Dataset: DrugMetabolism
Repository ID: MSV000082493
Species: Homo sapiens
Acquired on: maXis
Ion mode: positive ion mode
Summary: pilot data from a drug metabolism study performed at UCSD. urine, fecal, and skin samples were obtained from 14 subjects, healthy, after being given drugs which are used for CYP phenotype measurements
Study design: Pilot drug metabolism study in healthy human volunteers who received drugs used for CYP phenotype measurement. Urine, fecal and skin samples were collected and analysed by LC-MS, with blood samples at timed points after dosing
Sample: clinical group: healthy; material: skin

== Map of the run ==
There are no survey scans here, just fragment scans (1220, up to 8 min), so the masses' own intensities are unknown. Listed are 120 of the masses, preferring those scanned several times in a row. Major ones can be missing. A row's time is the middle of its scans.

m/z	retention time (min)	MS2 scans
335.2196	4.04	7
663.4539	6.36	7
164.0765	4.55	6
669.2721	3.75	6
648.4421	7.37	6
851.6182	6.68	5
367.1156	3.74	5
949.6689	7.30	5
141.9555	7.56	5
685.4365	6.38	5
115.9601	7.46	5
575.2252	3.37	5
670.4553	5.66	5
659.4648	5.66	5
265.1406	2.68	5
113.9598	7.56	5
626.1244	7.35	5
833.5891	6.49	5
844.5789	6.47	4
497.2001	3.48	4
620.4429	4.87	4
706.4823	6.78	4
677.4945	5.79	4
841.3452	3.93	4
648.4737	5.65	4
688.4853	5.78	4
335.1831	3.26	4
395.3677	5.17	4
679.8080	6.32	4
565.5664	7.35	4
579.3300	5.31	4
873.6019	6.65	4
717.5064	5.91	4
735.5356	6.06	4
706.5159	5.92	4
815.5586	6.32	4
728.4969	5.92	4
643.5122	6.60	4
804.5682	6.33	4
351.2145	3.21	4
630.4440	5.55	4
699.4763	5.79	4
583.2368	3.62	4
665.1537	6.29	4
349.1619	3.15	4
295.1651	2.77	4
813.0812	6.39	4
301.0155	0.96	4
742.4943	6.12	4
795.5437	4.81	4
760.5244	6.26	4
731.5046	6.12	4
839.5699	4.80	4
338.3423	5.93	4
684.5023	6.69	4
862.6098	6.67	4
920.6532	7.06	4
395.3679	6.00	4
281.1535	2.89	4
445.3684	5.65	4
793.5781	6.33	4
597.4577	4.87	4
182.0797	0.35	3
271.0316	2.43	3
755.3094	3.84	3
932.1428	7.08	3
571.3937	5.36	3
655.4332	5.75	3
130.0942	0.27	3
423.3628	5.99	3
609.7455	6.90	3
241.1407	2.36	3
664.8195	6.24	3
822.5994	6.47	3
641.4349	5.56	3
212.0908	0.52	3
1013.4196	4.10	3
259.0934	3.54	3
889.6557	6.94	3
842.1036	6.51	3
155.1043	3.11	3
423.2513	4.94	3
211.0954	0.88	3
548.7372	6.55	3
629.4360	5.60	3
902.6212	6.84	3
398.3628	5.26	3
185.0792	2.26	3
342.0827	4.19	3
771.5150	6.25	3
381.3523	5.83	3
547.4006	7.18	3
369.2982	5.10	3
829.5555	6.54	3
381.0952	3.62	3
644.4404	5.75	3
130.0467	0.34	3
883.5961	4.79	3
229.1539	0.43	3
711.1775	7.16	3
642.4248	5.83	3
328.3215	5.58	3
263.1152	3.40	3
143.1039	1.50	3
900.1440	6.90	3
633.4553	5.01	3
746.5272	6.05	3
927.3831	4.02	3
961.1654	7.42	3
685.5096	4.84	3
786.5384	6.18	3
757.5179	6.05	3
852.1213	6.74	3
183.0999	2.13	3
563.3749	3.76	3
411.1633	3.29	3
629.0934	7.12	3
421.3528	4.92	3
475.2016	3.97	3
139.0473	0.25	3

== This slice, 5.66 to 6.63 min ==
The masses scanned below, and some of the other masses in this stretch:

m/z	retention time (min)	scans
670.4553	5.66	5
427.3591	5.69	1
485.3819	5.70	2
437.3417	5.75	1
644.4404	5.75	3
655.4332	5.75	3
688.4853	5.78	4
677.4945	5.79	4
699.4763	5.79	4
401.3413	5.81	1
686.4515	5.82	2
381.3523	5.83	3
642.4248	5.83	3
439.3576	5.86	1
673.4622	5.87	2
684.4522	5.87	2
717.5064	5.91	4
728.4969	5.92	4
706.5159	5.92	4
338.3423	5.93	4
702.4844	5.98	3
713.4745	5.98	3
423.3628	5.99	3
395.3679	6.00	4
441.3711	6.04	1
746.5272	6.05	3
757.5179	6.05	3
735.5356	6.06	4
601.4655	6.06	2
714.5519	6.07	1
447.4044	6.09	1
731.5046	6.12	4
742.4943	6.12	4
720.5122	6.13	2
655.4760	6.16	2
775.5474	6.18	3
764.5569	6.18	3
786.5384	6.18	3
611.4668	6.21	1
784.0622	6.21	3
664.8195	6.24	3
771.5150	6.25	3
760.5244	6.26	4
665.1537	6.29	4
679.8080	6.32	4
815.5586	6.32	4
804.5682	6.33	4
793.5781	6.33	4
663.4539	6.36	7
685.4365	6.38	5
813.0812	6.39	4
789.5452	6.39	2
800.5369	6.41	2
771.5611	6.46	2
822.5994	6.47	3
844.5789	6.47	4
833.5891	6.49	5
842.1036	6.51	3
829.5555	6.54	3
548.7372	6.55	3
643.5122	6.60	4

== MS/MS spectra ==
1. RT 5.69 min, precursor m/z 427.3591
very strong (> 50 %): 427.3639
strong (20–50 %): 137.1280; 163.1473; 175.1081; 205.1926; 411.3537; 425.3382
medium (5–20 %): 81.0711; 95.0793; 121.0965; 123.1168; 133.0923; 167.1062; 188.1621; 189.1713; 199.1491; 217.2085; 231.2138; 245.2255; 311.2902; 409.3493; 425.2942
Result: Mass differences fit H2O to 409.3493. Fragments with one fitting formula: 123.1168 C9H15+, 81.0711 C6H9+. No formula scored well. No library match.

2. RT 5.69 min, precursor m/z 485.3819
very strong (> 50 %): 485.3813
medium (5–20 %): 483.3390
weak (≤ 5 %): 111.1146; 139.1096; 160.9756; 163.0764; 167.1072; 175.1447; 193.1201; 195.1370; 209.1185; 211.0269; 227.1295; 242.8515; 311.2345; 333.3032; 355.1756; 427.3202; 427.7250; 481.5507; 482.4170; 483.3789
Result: Ion formula C26H54NaO6+; adduct and structure open. This ion alone may not settle the call.

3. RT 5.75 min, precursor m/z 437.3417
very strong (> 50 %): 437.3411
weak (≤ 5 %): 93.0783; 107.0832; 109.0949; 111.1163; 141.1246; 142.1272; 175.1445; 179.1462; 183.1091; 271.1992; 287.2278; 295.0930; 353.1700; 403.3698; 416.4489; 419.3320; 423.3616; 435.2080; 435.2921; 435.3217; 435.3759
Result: Best ion formula, uncertain: C30H45O2+. This scan alone may not settle the call.

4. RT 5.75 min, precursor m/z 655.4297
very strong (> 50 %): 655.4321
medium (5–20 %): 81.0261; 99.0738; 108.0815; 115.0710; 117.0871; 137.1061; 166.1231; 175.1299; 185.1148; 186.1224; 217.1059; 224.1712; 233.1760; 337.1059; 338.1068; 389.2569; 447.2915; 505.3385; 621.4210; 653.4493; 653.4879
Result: Best ion formula, uncertain: C36H65KNaO6+. This ion alone may not settle the call.

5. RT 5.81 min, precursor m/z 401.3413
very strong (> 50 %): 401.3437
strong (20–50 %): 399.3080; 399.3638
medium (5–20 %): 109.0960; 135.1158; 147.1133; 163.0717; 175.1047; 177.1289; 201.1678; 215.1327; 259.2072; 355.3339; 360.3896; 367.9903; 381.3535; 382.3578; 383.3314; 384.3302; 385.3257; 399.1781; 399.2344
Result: Best ion formula, uncertain: C27H45O2+.

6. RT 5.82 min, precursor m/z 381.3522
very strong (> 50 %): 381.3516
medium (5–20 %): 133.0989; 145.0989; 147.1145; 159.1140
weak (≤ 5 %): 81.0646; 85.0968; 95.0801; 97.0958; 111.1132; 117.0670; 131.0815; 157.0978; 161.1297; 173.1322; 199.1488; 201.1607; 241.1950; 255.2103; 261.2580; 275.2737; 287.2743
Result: Best ion formula, uncertain: C28H45+. This scan alone may not settle the call.
Annotated peaks: m/z 381.3516 C28H45+ precursor; m/z 287.2743 C21H35+ loss of C7H10; m/z 275.2737 C20H35+ loss of C8H10; m/z 261.2580 C19H33+ loss of C9H12; m/z 255.2103 C19H27+ loss of C9H18; m/z 241.1950 C18H25+ loss of C10H20; m/z 201.1607 C15H21+ loss of C13H24; m/z 199.1488 C15H19+ loss of C13H26; m/z 173.1322 C13H17+; m/z 147.1145 C11H15+; m/z 145.0989 C11H13+; m/z 133.0989 C10H13+

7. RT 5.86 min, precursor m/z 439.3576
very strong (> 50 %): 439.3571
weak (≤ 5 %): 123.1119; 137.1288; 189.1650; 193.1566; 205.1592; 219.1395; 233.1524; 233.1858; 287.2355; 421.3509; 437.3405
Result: Best ion formula, uncertain: C30H47O2+.

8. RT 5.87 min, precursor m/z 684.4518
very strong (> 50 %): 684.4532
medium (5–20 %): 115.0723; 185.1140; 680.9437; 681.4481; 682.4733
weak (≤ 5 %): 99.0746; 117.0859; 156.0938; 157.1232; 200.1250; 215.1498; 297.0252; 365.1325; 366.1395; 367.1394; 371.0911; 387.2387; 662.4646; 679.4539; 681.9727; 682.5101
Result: Fragments with one fitting formula: 157.1232 C9H17O2+. No formula scored well. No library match.

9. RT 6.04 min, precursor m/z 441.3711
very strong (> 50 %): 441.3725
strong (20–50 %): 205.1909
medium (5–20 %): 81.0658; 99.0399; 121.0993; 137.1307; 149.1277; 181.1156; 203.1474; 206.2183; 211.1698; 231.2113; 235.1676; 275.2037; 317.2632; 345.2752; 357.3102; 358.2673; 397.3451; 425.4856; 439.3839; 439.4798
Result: Ion formula C30H49O2+; adduct and structure open. This scan alone may not settle the call.

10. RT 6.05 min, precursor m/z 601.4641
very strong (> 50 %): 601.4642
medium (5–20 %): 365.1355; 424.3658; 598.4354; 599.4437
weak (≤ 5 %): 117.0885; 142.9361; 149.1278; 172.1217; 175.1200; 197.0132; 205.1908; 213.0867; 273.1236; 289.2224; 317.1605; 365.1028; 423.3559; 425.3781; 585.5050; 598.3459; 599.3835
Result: Ion formula C32H66NaO8+; adduct and structure open. This ion alone may not settle the call.

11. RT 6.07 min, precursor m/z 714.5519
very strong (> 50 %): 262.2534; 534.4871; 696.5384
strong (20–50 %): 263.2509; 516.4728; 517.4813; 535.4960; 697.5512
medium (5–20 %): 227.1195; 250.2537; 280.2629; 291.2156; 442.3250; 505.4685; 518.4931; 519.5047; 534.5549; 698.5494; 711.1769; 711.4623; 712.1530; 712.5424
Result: A weak lead: HexCer 34:2;O3, C40H75NO9, [M+H]+.
Annotated peaks: m/z 696.5384 C40H74NO8+ loss of H2O; m/z 534.5549 C36H72NO+ loss of C4H4O8; m/z 534.4871 C34H64NO3+ loss of C6H12O6; m/z 518.4931 C34H64NO2+ loss of C6H12O7; m/z 517.4813 C31H65O5+ loss of C9H11NO4; m/z 516.4728 C34H62NO2+ loss of C6H14O7; m/z 291.2156 C15H31O5+; m/z 280.2629 C18H34NO+; m/z 262.2534 C18H32N+; m/z 250.2537 C17H32N+

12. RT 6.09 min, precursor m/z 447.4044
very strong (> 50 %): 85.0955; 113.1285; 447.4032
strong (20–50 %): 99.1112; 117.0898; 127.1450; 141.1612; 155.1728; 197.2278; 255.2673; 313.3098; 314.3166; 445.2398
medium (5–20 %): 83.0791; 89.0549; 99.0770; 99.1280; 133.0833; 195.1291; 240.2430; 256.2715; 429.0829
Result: Likely formula C26H54O5 ([M+H]+, ion C26H55O5+). Much of the strong signal is not assigned to this ion.

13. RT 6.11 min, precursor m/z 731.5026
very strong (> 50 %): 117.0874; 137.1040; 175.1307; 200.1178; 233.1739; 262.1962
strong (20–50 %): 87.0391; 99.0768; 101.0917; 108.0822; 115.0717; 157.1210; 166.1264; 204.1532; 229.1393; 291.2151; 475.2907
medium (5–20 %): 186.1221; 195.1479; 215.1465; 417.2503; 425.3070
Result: Best ion formula, uncertain: C41H73NaO7P+. This ion alone may not settle the call.

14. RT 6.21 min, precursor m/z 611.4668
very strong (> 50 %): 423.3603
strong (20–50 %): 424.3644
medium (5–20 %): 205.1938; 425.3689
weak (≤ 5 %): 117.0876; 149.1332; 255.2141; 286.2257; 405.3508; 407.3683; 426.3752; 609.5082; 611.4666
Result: Likely formula C39H62O5 ([M+H]+, ion C39H63O5+). Likely class: Prenol lipids.
Annotated peaks: m/z 611.4666 C39H63O5+ precursor; m/z 423.3603 C30H47O+ loss of C9H16O4; m/z 205.1938 C15H25+

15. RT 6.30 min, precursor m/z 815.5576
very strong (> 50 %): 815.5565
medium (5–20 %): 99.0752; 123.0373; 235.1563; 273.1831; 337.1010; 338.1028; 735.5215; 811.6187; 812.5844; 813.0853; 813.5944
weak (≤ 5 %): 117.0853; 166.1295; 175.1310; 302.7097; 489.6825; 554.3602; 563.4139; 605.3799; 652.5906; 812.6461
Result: Ion formula C46H81NaO8P+; adduct and structure open. This ion alone may not settle the call.

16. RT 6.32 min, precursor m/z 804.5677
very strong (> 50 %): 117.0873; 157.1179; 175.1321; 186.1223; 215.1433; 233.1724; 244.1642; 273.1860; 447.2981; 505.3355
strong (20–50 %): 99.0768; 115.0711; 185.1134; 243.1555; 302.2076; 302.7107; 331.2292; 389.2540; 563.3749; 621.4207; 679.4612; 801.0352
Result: Best ion formula, uncertain: C45H79N3O7P+. This ion alone may not settle the call.
Annotated peaks: m/z 679.4612 C39H68O7P+ loss of C6H11N3; m/z 621.4207 C36H62O6P+ loss of C9H17N3O; m/z 563.3749 C28H56N2O7P+; m/z 505.3355 C25H50N2O6P+; m/z 273.1860 C18H25O2+; m/z 244.1642 C11H22N3O3+; m/z 233.1724 C12H25O4+; m/z 215.1433 C15H19O+; m/z 186.1223 C8H16N3O2+; m/z 175.1321 C9H19O3+

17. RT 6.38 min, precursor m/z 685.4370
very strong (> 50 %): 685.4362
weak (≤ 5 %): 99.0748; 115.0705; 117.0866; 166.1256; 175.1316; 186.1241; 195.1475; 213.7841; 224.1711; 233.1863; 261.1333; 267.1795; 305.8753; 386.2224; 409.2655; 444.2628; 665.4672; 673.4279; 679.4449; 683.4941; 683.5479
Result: Ion formula C42H63NaO4P+; adduct and structure open. This ion alone may not settle the call.

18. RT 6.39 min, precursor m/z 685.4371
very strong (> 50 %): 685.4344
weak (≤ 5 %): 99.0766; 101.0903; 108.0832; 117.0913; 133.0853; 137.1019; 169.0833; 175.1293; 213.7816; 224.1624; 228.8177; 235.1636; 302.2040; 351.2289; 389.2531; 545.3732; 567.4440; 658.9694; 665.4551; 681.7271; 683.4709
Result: Ion formula C42H63NaO4P+; adduct and structure open. This ion alone may not settle the call.

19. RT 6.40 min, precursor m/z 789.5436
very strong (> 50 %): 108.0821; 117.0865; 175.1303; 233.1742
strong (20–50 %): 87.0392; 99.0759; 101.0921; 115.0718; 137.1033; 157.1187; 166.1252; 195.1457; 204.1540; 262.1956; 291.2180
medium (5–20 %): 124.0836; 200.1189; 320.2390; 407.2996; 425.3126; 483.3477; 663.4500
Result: Best ion formula, uncertain: C46H78O8P+. This ion alone may not settle the call. Much of the strong signal is not assigned to this ion.

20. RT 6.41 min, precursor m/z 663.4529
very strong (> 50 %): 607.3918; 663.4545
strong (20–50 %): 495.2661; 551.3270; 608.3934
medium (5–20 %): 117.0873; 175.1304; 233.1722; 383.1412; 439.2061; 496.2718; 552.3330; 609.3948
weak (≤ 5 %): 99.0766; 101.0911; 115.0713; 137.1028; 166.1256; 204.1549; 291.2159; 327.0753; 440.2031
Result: Level 3: C42H63O4P | [M+H]+ | Tris(2,4-di-tert-butylphenyl)phosphate or isomer | CC(C)(C)c1ccc(OP(=O)(Oc2ccc(C(C)(C)C)cc2C(C)(C)C)Oc2ccc(C(C)(C)C)cc2C(C)(C)C)c(C(C)(C)C)c1. Compound class: Organic phosphoric acids and derivatives.
Annotated peaks: m/z 663.4545 C42H64O4P+ precursor; m/z 607.3918 C38H56O4P+ loss of C4H8; m/z 551.3270 C34H48O4P+ loss of C8H16; m/z 495.2661 C30H40O4P+ loss of C12H24; m/z 383.1412 C22H24O4P+; m/z 327.0753 C18H16O4P+

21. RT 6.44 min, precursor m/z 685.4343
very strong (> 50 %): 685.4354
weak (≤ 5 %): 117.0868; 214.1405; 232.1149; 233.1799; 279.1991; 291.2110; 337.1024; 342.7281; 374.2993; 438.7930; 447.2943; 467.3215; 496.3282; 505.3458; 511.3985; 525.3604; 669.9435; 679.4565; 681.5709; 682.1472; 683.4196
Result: Appears at about the same time as scan 20, and together they fit one molecule, C42H63O4P, as [M+H]+ there and [M+Na]+ here. That would make the ion C42H63NaO4P+.

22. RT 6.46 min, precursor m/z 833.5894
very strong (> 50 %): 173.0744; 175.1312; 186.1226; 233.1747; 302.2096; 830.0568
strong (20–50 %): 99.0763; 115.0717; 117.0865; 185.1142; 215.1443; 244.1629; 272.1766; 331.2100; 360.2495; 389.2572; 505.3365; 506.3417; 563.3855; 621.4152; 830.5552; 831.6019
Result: A weak lead: PC 40:7, C48H82NO8P, [M+H]+. What was isolated is the M+1 isotope of that ion.

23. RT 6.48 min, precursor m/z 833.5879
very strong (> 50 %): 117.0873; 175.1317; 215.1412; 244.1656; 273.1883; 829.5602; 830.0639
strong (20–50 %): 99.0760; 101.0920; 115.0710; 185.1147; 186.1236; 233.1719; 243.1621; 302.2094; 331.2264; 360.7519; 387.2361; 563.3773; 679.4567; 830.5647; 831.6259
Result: Best ion formula, uncertain: C48H83NO8P+. What was isolated is the M+1 isotope of that ion.

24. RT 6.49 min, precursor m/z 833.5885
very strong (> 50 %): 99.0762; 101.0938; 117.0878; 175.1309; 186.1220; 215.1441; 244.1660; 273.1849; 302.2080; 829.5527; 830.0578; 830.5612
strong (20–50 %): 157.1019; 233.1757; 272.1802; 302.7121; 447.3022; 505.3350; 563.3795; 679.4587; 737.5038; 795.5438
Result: A weak lead: PC 40:7, C48H82NO8P, [M+H]+. What was isolated is the M+1 isotope of that ion.

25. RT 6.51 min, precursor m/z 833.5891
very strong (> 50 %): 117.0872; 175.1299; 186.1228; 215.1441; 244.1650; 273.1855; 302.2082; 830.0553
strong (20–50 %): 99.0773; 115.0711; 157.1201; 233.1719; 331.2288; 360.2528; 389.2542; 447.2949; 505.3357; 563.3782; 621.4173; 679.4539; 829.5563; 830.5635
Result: A weak lead: PC 40:7, C48H82NO8P, [M+H]+. What was isolated is the M+1 isotope of that ion.

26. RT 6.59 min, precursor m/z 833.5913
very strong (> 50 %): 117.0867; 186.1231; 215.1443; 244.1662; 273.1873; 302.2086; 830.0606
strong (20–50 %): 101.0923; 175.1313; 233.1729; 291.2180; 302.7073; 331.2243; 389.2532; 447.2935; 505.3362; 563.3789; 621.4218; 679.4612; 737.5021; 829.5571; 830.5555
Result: A weak lead: PC 40:7, C48H82NO8P, [M+H]+. What was isolated is the M+1 isotope of that ion.

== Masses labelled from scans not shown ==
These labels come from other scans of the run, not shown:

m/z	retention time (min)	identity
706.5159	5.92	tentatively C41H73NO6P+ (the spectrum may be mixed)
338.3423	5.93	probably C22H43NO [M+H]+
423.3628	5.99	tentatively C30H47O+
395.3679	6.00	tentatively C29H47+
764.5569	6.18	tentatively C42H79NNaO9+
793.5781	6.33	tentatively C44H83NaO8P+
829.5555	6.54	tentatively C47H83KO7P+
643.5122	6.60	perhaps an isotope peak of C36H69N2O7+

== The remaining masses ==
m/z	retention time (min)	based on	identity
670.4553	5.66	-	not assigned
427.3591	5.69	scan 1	not assigned
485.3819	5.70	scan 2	probably C26H54NaO6+
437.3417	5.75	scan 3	tentatively C30H45O2+
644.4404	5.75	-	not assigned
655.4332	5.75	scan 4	tentatively C36H65KNaO6+
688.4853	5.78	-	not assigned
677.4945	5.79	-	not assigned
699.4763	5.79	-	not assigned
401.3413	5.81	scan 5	tentatively C27H45O2+
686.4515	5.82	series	likely an ethoxylated polymer, one of a series with steps of C2H4O
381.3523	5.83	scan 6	tentatively C28H45+
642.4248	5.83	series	likely an ethoxylated polymer, one of a series with steps of C2H4O
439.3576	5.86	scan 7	tentatively C30H47O2+
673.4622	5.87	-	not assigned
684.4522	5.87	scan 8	not assigned
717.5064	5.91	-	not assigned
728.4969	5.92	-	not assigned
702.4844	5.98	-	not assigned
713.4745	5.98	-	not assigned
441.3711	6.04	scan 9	probably C30H49O2+
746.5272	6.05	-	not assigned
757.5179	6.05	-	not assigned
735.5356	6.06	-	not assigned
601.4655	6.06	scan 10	probably C32H66NaO8+
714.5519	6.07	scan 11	tentatively HexCer 34:2;O3, C40H75NO9 [M+H]+
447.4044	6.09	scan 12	probably C26H54O5 [M+H]+ (the spectrum may be mixed)
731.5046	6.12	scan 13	tentatively C41H73NaO7P+
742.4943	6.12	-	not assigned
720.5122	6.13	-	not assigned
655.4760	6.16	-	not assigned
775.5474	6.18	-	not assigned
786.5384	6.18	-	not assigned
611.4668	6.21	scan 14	probably C39H62O5 [M+H]+
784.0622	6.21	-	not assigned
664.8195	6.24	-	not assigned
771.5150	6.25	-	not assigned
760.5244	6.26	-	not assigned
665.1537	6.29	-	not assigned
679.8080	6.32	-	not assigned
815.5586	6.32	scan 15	probably C46H81NaO8P+
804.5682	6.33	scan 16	tentatively C45H79N3O7P+
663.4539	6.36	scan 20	tentatively Tris(2,4-di-tert-butylphenyl)phosphate or an isomer, C42H63O4P [M+H]+, usually a lab contaminant
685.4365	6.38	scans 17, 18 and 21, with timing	probably [M+Na]+ of the molecule that gives 663.4539 (tentatively Tris(2,4-di-tert-butylphenyl)phosphate or an isomer), usually a lab contaminant
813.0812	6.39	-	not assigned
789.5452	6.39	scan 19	tentatively C46H78O8P+ (the spectrum may be mixed)
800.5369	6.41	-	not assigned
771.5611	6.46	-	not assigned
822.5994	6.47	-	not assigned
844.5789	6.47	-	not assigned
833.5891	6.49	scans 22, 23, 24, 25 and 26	perhaps an isotope peak of C48H83NO8P+
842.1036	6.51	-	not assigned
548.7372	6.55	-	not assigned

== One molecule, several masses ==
- At 6.36 min, 2 masses probably come from one molecule, tentatively Tris(2,4-di-tert-butylphenyl)phosphate or an isomer (C42H63O4P), usually a lab contaminant: 663.4539 [M+H]+ and 685.4365 [M+Na]+.